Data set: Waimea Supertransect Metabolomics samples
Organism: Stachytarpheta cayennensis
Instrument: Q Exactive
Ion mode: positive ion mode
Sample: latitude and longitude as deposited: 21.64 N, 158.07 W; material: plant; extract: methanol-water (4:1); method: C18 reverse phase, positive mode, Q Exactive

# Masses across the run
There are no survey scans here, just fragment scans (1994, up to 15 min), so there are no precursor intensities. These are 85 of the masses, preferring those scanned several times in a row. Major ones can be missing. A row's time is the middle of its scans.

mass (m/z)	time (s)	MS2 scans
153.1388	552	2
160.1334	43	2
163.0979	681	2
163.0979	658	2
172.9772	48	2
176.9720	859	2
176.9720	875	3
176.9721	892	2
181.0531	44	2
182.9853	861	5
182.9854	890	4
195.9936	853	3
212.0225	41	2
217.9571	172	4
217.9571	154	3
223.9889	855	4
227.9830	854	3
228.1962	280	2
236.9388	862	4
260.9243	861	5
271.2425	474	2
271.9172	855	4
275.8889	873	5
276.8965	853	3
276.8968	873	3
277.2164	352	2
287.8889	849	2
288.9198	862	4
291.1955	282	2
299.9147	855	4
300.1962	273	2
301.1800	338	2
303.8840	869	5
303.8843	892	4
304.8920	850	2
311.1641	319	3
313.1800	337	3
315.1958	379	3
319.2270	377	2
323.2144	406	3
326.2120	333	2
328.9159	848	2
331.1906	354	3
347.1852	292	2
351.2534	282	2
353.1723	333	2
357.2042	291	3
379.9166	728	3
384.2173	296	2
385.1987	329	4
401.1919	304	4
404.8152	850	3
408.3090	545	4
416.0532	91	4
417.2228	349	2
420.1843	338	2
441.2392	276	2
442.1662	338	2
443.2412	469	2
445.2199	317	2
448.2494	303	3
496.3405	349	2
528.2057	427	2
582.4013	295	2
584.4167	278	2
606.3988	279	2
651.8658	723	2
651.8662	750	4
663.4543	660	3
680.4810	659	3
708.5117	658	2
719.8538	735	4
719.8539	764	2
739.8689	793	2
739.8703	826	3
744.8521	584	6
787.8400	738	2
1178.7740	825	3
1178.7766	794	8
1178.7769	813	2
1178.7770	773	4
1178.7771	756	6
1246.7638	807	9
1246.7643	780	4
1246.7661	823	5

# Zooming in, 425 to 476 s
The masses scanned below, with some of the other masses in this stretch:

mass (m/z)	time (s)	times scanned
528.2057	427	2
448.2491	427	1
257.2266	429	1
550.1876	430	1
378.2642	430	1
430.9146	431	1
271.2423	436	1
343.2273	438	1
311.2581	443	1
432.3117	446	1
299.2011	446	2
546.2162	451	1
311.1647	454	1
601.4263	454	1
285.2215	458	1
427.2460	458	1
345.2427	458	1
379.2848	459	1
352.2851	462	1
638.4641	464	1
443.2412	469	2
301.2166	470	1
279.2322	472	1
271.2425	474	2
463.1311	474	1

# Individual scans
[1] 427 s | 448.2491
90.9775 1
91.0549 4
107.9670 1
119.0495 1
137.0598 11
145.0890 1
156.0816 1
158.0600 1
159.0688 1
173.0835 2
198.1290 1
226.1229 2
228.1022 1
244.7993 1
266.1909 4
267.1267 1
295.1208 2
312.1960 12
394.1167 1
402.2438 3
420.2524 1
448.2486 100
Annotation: Formula only (level 4): ion C28H34NO4+; adduct uncertain.
Peaks:
  m/z 91.0549 C7H7+
  m/z 119.0495 C8H7O+
  m/z 137.0598 C8H9O2+
  m/z 145.0890 C10H11N+•
  m/z 156.0816 C11H10N+
  m/z 158.0600 C10H8NO+
  m/z 173.0835 C11H11NO+•
  m/z 198.1290 C14H16N+
  m/z 226.1229 C15H16NO+
  m/z 228.1022 C14H14NO2+
  m/z 266.1909 C19H24N+
  m/z 267.1267 C17H17NO2+•
  m/z 295.1208 C18H17NO3+•
  m/z 312.1960 C20H26NO2+
  m/z 402.2438 C27H32NO2+ (loss of CH2O2)
  m/z 448.2486 C28H34NO4+ precursor

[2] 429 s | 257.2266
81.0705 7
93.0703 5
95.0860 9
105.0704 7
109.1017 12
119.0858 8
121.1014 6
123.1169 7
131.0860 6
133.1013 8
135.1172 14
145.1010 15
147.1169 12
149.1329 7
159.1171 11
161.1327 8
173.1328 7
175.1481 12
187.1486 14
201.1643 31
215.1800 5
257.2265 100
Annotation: Composition C19H29+; not identified further.
Peaks:
  m/z 81.0705 C6H9+
  m/z 93.0703 C7H9+
  m/z 95.0860 C7H11+
  m/z 105.0704 C8H9+
  m/z 109.1017 C8H13+
  m/z 119.0858 C9H11+
  m/z 121.1014 C9H13+
  m/z 123.1169 C9H15+
  m/z 131.0860 C10H11+
  m/z 133.1013 C10H13+
  m/z 135.1172 C10H15+
  m/z 145.1010 C11H13+
  m/z 147.1169 C11H15+
  m/z 149.1329 C11H17+
  m/z 159.1171 C12H15+ (loss of C7H14)
  m/z 161.1327 C12H17+ (loss of C7H12)
  m/z 173.1328 C13H17+ (loss of C6H12)
  m/z 175.1481 C13H19+ (loss of C6H10)
  m/z 187.1486 C14H19+ (loss of C5H10)
  m/z 201.1643 C15H21+ (loss of C4H8)
  m/z 215.1800 C16H23+ (loss of C3H6)
  m/z 257.2265 C19H29+ precursor

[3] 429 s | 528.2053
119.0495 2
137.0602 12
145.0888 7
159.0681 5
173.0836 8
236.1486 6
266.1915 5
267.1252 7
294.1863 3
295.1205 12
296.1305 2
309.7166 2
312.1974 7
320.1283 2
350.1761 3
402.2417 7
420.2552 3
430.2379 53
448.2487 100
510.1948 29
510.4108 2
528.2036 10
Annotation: Ion formula probably C28H34NO7S+.
Peaks:
  m/z 137.0602 C8H9O2+
  m/z 266.1915 C19H24N+
  m/z 295.1205 C18H17NO3+•
  m/z 312.1974 C20H26NO2+
  m/z 430.2379 C28H32NO3+ (loss of H2O4S)
  m/z 448.2487 C28H34NO4+ (loss of SO3)
  m/z 510.1948 C28H32NO6S+ (loss of H2O)
  m/z 528.2036 C28H34NO7S+ precursor

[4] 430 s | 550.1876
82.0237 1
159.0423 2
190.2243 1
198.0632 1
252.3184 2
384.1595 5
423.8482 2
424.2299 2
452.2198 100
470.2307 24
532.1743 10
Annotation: Ion formula probably C28H33NNaO7S+. This ion alone may not settle the call.
Peaks:
  m/z 452.2198 C28H31NNaO3+ (loss of H2O4S)
  m/z 470.2307 C28H33NNaO4+ (loss of SO3)

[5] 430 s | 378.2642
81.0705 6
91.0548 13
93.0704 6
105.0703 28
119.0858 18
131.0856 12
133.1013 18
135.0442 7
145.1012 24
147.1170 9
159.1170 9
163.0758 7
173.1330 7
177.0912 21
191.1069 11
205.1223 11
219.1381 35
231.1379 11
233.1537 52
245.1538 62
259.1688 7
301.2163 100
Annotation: Composition C22H36NO4+; not identified further.
Peaks:
  m/z 81.0705 C6H9+
  m/z 91.0548 C7H7+
  m/z 93.0704 C7H9+
  m/z 105.0703 C8H9+
  m/z 119.0858 C9H11+
  m/z 131.0856 C10H11+
  m/z 133.1013 C10H13+
  m/z 135.0442 C8H7O2+
  m/z 145.1012 C11H13+
  m/z 147.1170 C11H15+
  m/z 159.1170 C12H15+
  m/z 163.0758 C10H11O2+
  m/z 173.1330 C13H17+
  m/z 177.0912 C11H13O2+
  m/z 191.1069 C12H15O2+
  m/z 205.1223 C13H17O2+
  m/z 219.1381 C14H19O2+
  m/z 231.1379 C15H19O2+
  m/z 233.1537 C15H21O2+
  m/z 245.1538 C16H21O2+
  m/z 301.2163 C20H29O2+ (loss of C2H7NO2)

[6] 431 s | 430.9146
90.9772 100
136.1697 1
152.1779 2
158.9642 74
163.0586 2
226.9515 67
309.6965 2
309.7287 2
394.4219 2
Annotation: Reads as salt cluster ion.

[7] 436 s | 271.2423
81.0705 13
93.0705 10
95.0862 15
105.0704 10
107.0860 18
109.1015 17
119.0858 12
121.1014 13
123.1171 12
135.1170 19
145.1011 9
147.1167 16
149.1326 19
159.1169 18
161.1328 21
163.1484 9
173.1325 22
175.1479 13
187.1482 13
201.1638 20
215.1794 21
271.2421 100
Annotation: Composition C20H31+; not identified further.
Peaks:
  m/z 81.0705 C6H9+
  m/z 93.0705 C7H9+
  m/z 95.0862 C7H11+
  m/z 105.0704 C8H9+
  m/z 107.0860 C8H11+
  m/z 109.1015 C8H13+
  m/z 119.0858 C9H11+
  m/z 121.1014 C9H13+
  m/z 123.1171 C9H15+
  m/z 135.1170 C10H15+
  m/z 145.1011 C11H13+
  m/z 147.1167 C11H15+
  m/z 149.1326 C11H17+
  m/z 159.1169 C12H15+
  m/z 161.1328 C12H17+
  m/z 163.1484 C12H19+
  m/z 173.1325 C13H17+ (loss of C7H14)
  m/z 175.1479 C13H19+ (loss of C7H12)
  m/z 187.1482 C14H19+ (loss of C6H12)
  m/z 201.1638 C15H21+ (loss of C5H10)
  m/z 215.1794 C16H23+ (loss of C4H8)
  m/z 271.2421 C20H31+ precursor

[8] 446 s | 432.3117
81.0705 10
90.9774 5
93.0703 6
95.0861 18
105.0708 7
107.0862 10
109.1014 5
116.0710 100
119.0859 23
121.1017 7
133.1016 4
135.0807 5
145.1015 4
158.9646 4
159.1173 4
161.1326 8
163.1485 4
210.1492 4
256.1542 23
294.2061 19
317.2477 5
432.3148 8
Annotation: Composition C26H42NO4+; not identified further.
Peaks:
  m/z 81.0705 C6H9+
  m/z 93.0703 C7H9+
  m/z 95.0861 C7H11+
  m/z 105.0708 C8H9+
  m/z 107.0862 C8H11+
  m/z 109.1014 C8H13+
  m/z 116.0710 C5H10NO2+
  m/z 119.0859 C9H11+
  m/z 121.1017 C9H13+
  m/z 133.1016 C10H13+
  m/z 135.0807 C9H11O+
  m/z 159.1173 C12H15+
  m/z 161.1326 C12H17+
  m/z 163.1485 C12H19+
  m/z 210.1492 C12H20NO2+
  m/z 317.2477 C21H33O2+
  m/z 432.3148 C26H42NO4+ precursor

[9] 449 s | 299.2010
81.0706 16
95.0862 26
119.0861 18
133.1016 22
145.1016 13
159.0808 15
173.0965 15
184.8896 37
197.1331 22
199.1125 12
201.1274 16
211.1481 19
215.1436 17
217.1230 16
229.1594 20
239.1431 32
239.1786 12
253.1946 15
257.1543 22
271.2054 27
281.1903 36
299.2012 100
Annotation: Composition C20H27O2+; not identified further.
Peaks:
  m/z 81.0706 C6H9+
  m/z 95.0862 C7H11+
  m/z 119.0861 C9H11+
  m/z 133.1016 C10H13+
  m/z 145.1016 C11H13+
  m/z 159.0808 C11H11O+
  m/z 173.0965 C12H13O+
  m/z 197.1331 C15H17+
  m/z 199.1125 C14H15O+
  m/z 201.1274 C14H17O+ (loss of C6H10O)
  m/z 211.1481 C16H19+ (loss of C4H8O2)
  m/z 215.1436 C15H19O+ (loss of C5H8O)
  m/z 217.1230 C14H17O2+ (loss of C6H10)
  m/z 229.1594 C16H21O+ (loss of C4H6O)
  m/z 239.1431 C17H19O+ (loss of C3H8O)
  m/z 257.1543 C17H21O2+ (loss of C3H6)
  m/z 281.1903 C20H25O+ (loss of H2O)
  m/z 299.2012 C20H27O2+ precursor

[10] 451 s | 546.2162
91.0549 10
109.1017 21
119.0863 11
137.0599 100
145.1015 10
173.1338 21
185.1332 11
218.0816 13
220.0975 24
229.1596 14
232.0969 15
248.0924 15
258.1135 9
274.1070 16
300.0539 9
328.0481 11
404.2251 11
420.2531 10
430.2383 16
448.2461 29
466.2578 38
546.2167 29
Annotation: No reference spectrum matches. No formula scored well. Low-mass fragments fit 145.1015 C11H13+, 119.0863 C9H11+, 109.1017 C8H13+, 91.0549 C7H7+.

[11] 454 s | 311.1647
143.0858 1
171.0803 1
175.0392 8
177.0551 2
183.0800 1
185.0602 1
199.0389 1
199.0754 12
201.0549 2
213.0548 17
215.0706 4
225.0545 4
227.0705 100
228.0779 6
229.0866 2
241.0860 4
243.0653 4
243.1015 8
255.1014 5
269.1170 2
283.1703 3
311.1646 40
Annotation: Composition C20H23O3+; not identified further.
Peaks:
  m/z 175.0392 C10H7O3+
  m/z 199.0754 C13H11O2+
  m/z 213.0548 C13H9O3+ (loss of C7H14)
  m/z 227.0705 C14H11O3+ (loss of C6H12)
  m/z 241.0860 C15H13O3+ (loss of C5H10)
  m/z 243.1015 C15H15O3+ (loss of C5H8)
  m/z 311.1646 C20H23O3+ precursor

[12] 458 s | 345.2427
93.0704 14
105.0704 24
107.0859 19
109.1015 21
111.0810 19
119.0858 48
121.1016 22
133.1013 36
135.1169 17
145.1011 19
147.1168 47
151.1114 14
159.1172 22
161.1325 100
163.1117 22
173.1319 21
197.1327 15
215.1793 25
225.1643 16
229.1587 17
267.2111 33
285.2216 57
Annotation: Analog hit: FA 20:5 ethyl ester | [M+H]+ | delta +13.9793 | +O -H2. Likely C22H32O3, observed as [M+H]+. Treat the relationship as a lead only.
Peaks:
  m/z 93.0704 C7H9+
  m/z 105.0704 C8H9+
  m/z 107.0859 C8H11+
  m/z 109.1015 C8H13+
  m/z 119.0858 C9H11+
  m/z 121.1016 C9H13+
  m/z 133.1013 C10H13+
  m/z 135.1169 C10H15+
  m/z 145.1011 C11H13+
  m/z 147.1168 C11H15+
  m/z 159.1172 C12H15+
  m/z 161.1325 C12H17+
  m/z 163.1117 C11H15O+
  m/z 197.1327 C15H17+
  m/z 267.2111 C20H27+ (loss of C2H6O3)
  m/z 285.2216 C20H29O+ (loss of C2H4O2)

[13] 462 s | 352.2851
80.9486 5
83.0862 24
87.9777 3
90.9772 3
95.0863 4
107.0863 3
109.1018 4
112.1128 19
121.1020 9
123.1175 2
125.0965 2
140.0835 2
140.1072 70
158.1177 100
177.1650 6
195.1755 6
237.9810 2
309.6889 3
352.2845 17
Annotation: Composition C21H38NO3+; not identified further. Class: Carboxylic acids and derivatives.
Peaks:
  m/z 83.0862 C6H11+
  m/z 95.0863 C7H11+
  m/z 112.1128 C7H14N+
  m/z 121.1020 C9H13+
  m/z 140.1072 C8H14NO+
  m/z 158.1177 C8H16NO2+
  m/z 177.1650 C13H21+
  m/z 195.1755 C13H23O+
  m/z 352.2845 C21H38NO3+ precursor

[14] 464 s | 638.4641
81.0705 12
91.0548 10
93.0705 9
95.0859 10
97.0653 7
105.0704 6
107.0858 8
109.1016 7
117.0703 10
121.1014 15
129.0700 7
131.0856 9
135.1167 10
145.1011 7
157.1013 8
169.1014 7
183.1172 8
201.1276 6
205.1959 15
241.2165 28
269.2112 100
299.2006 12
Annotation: Ion formula probably C36H64NO8+.
Peaks:
  m/z 81.0705 C6H9+
  m/z 91.0548 C7H7+
  m/z 93.0705 C7H9+
  m/z 95.0859 C7H11+
  m/z 97.0653 C6H9O+
  m/z 105.0704 C8H9+
  m/z 107.0858 C8H11+
  m/z 109.1016 C8H13+
  m/z 117.0703 C9H9+
  m/z 121.1014 C9H13+
  m/z 129.0700 C10H9+
  m/z 131.0856 C10H11+
  m/z 135.1167 C10H15+
  m/z 145.1011 C11H13+
  m/z 157.1013 C12H13+
  m/z 169.1014 C13H13+
  m/z 183.1172 C14H15+
  m/z 201.1276 C14H17O+
  m/z 205.1959 C15H25+
  m/z 241.2165 C15H29O2+
  m/z 269.2112 C16H29O3+
  m/z 299.2006 C20H27O2+

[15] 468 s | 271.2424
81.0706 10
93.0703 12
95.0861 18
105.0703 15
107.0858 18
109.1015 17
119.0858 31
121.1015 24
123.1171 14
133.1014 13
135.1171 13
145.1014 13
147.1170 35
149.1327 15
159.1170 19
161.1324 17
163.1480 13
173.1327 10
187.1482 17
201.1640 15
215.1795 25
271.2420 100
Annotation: Composition C20H31+; not identified further.
Peaks:
  m/z 81.0706 C6H9+
  m/z 93.0703 C7H9+
  m/z 95.0861 C7H11+
  m/z 105.0703 C8H9+
  m/z 107.0858 C8H11+
  m/z 109.1015 C8H13+
  m/z 119.0858 C9H11+
  m/z 121.1015 C9H13+
  m/z 123.1171 C9H15+
  m/z 133.1014 C10H13+
  m/z 135.1171 C10H15+
  m/z 145.1014 C11H13+
  m/z 147.1170 C11H15+
  m/z 149.1327 C11H17+
  m/z 159.1170 C12H15+
  m/z 161.1324 C12H17+
  m/z 163.1480 C12H19+
  m/z 173.1327 C13H17+ (loss of C7H14)
  m/z 187.1482 C14H19+ (loss of C6H12)
  m/z 201.1640 C15H21+ (loss of C5H10)
  m/z 215.1795 C16H23+ (loss of C4H8)
  m/z 271.2420 C20H31+ precursor

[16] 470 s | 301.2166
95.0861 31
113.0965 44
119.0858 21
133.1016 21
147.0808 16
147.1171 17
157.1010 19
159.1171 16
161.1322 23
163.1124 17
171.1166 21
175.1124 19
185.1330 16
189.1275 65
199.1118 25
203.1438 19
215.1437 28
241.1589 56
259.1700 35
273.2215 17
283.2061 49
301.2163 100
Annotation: Composition C20H29O2+; not identified further.
Peaks:
  m/z 95.0861 C7H11+
  m/z 113.0965 C7H13O+
  m/z 119.0858 C9H11+
  m/z 133.1016 C10H13+
  m/z 147.0808 C10H11O+
  m/z 147.1171 C11H15+
  m/z 157.1010 C12H13+
  m/z 159.1171 C12H15+
  m/z 161.1322 C12H17+
  m/z 163.1124 C11H15O+
  m/z 171.1166 C13H15+
  m/z 175.1124 C12H15O+
  m/z 185.1330 C14H17+
  m/z 189.1275 C13H17O+
  m/z 199.1118 C14H15O+
  m/z 203.1438 C14H19O+ (loss of C6H10O)
  m/z 215.1437 C15H19O+ (loss of C5H10O)
  m/z 241.1589 C17H21O+ (loss of C3H8O)
  m/z 259.1700 C17H23O2+ (loss of C3H6)
  m/z 273.2215 C19H29O+ (loss of CO)
  m/z 283.2061 C20H27O+ (loss of H2O)
  m/z 301.2163 C20H29O2+ precursor

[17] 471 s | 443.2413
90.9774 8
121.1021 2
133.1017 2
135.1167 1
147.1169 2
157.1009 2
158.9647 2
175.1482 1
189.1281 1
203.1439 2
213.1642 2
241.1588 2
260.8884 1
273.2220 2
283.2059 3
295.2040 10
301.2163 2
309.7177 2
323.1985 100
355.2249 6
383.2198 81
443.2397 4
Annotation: Likely formula C24H36O6 ([M+Na]+, ion C24H36NaO6+).
Peaks:
  m/z 295.2040 C19H28NaO+
  m/z 323.1985 C20H28NaO2+
  m/z 355.2249 C21H32NaO3+ (loss of C3H4O3)
  m/z 383.2198 C22H32NaO4+ (loss of C2H4O2)
  m/z 443.2397 C24H36NaO6+ precursor

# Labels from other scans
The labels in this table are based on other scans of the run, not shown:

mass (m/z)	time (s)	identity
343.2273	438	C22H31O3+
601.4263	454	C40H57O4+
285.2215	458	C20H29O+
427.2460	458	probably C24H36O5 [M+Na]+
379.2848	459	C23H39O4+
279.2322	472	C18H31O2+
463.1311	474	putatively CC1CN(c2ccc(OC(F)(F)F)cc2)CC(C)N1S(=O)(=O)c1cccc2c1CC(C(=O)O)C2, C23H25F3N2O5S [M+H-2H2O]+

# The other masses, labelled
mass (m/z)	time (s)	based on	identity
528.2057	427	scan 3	tentatively C28H34NO7S+
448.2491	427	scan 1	C28H34NO4+
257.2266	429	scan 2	C19H29+
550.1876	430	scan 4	tentatively C28H33NNaO7S+
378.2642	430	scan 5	C22H36NO4+
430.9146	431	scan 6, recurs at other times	probably a salt cluster ion (perhaps background, or a peak's tail)
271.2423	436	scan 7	C20H31+
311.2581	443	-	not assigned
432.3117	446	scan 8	C26H42NO4+
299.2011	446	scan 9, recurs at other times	C20H27O2+ (perhaps background, or a peak's tail)
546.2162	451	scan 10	not assigned
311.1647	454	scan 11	C20H23O3+
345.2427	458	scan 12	probably C22H32O3 [M+H]+
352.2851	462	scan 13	C21H38NO3+
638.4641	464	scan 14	tentatively C36H64NO8+
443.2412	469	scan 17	probably C24H36O6 [M+Na]+
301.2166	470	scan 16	C20H29O2+
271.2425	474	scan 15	C20H31+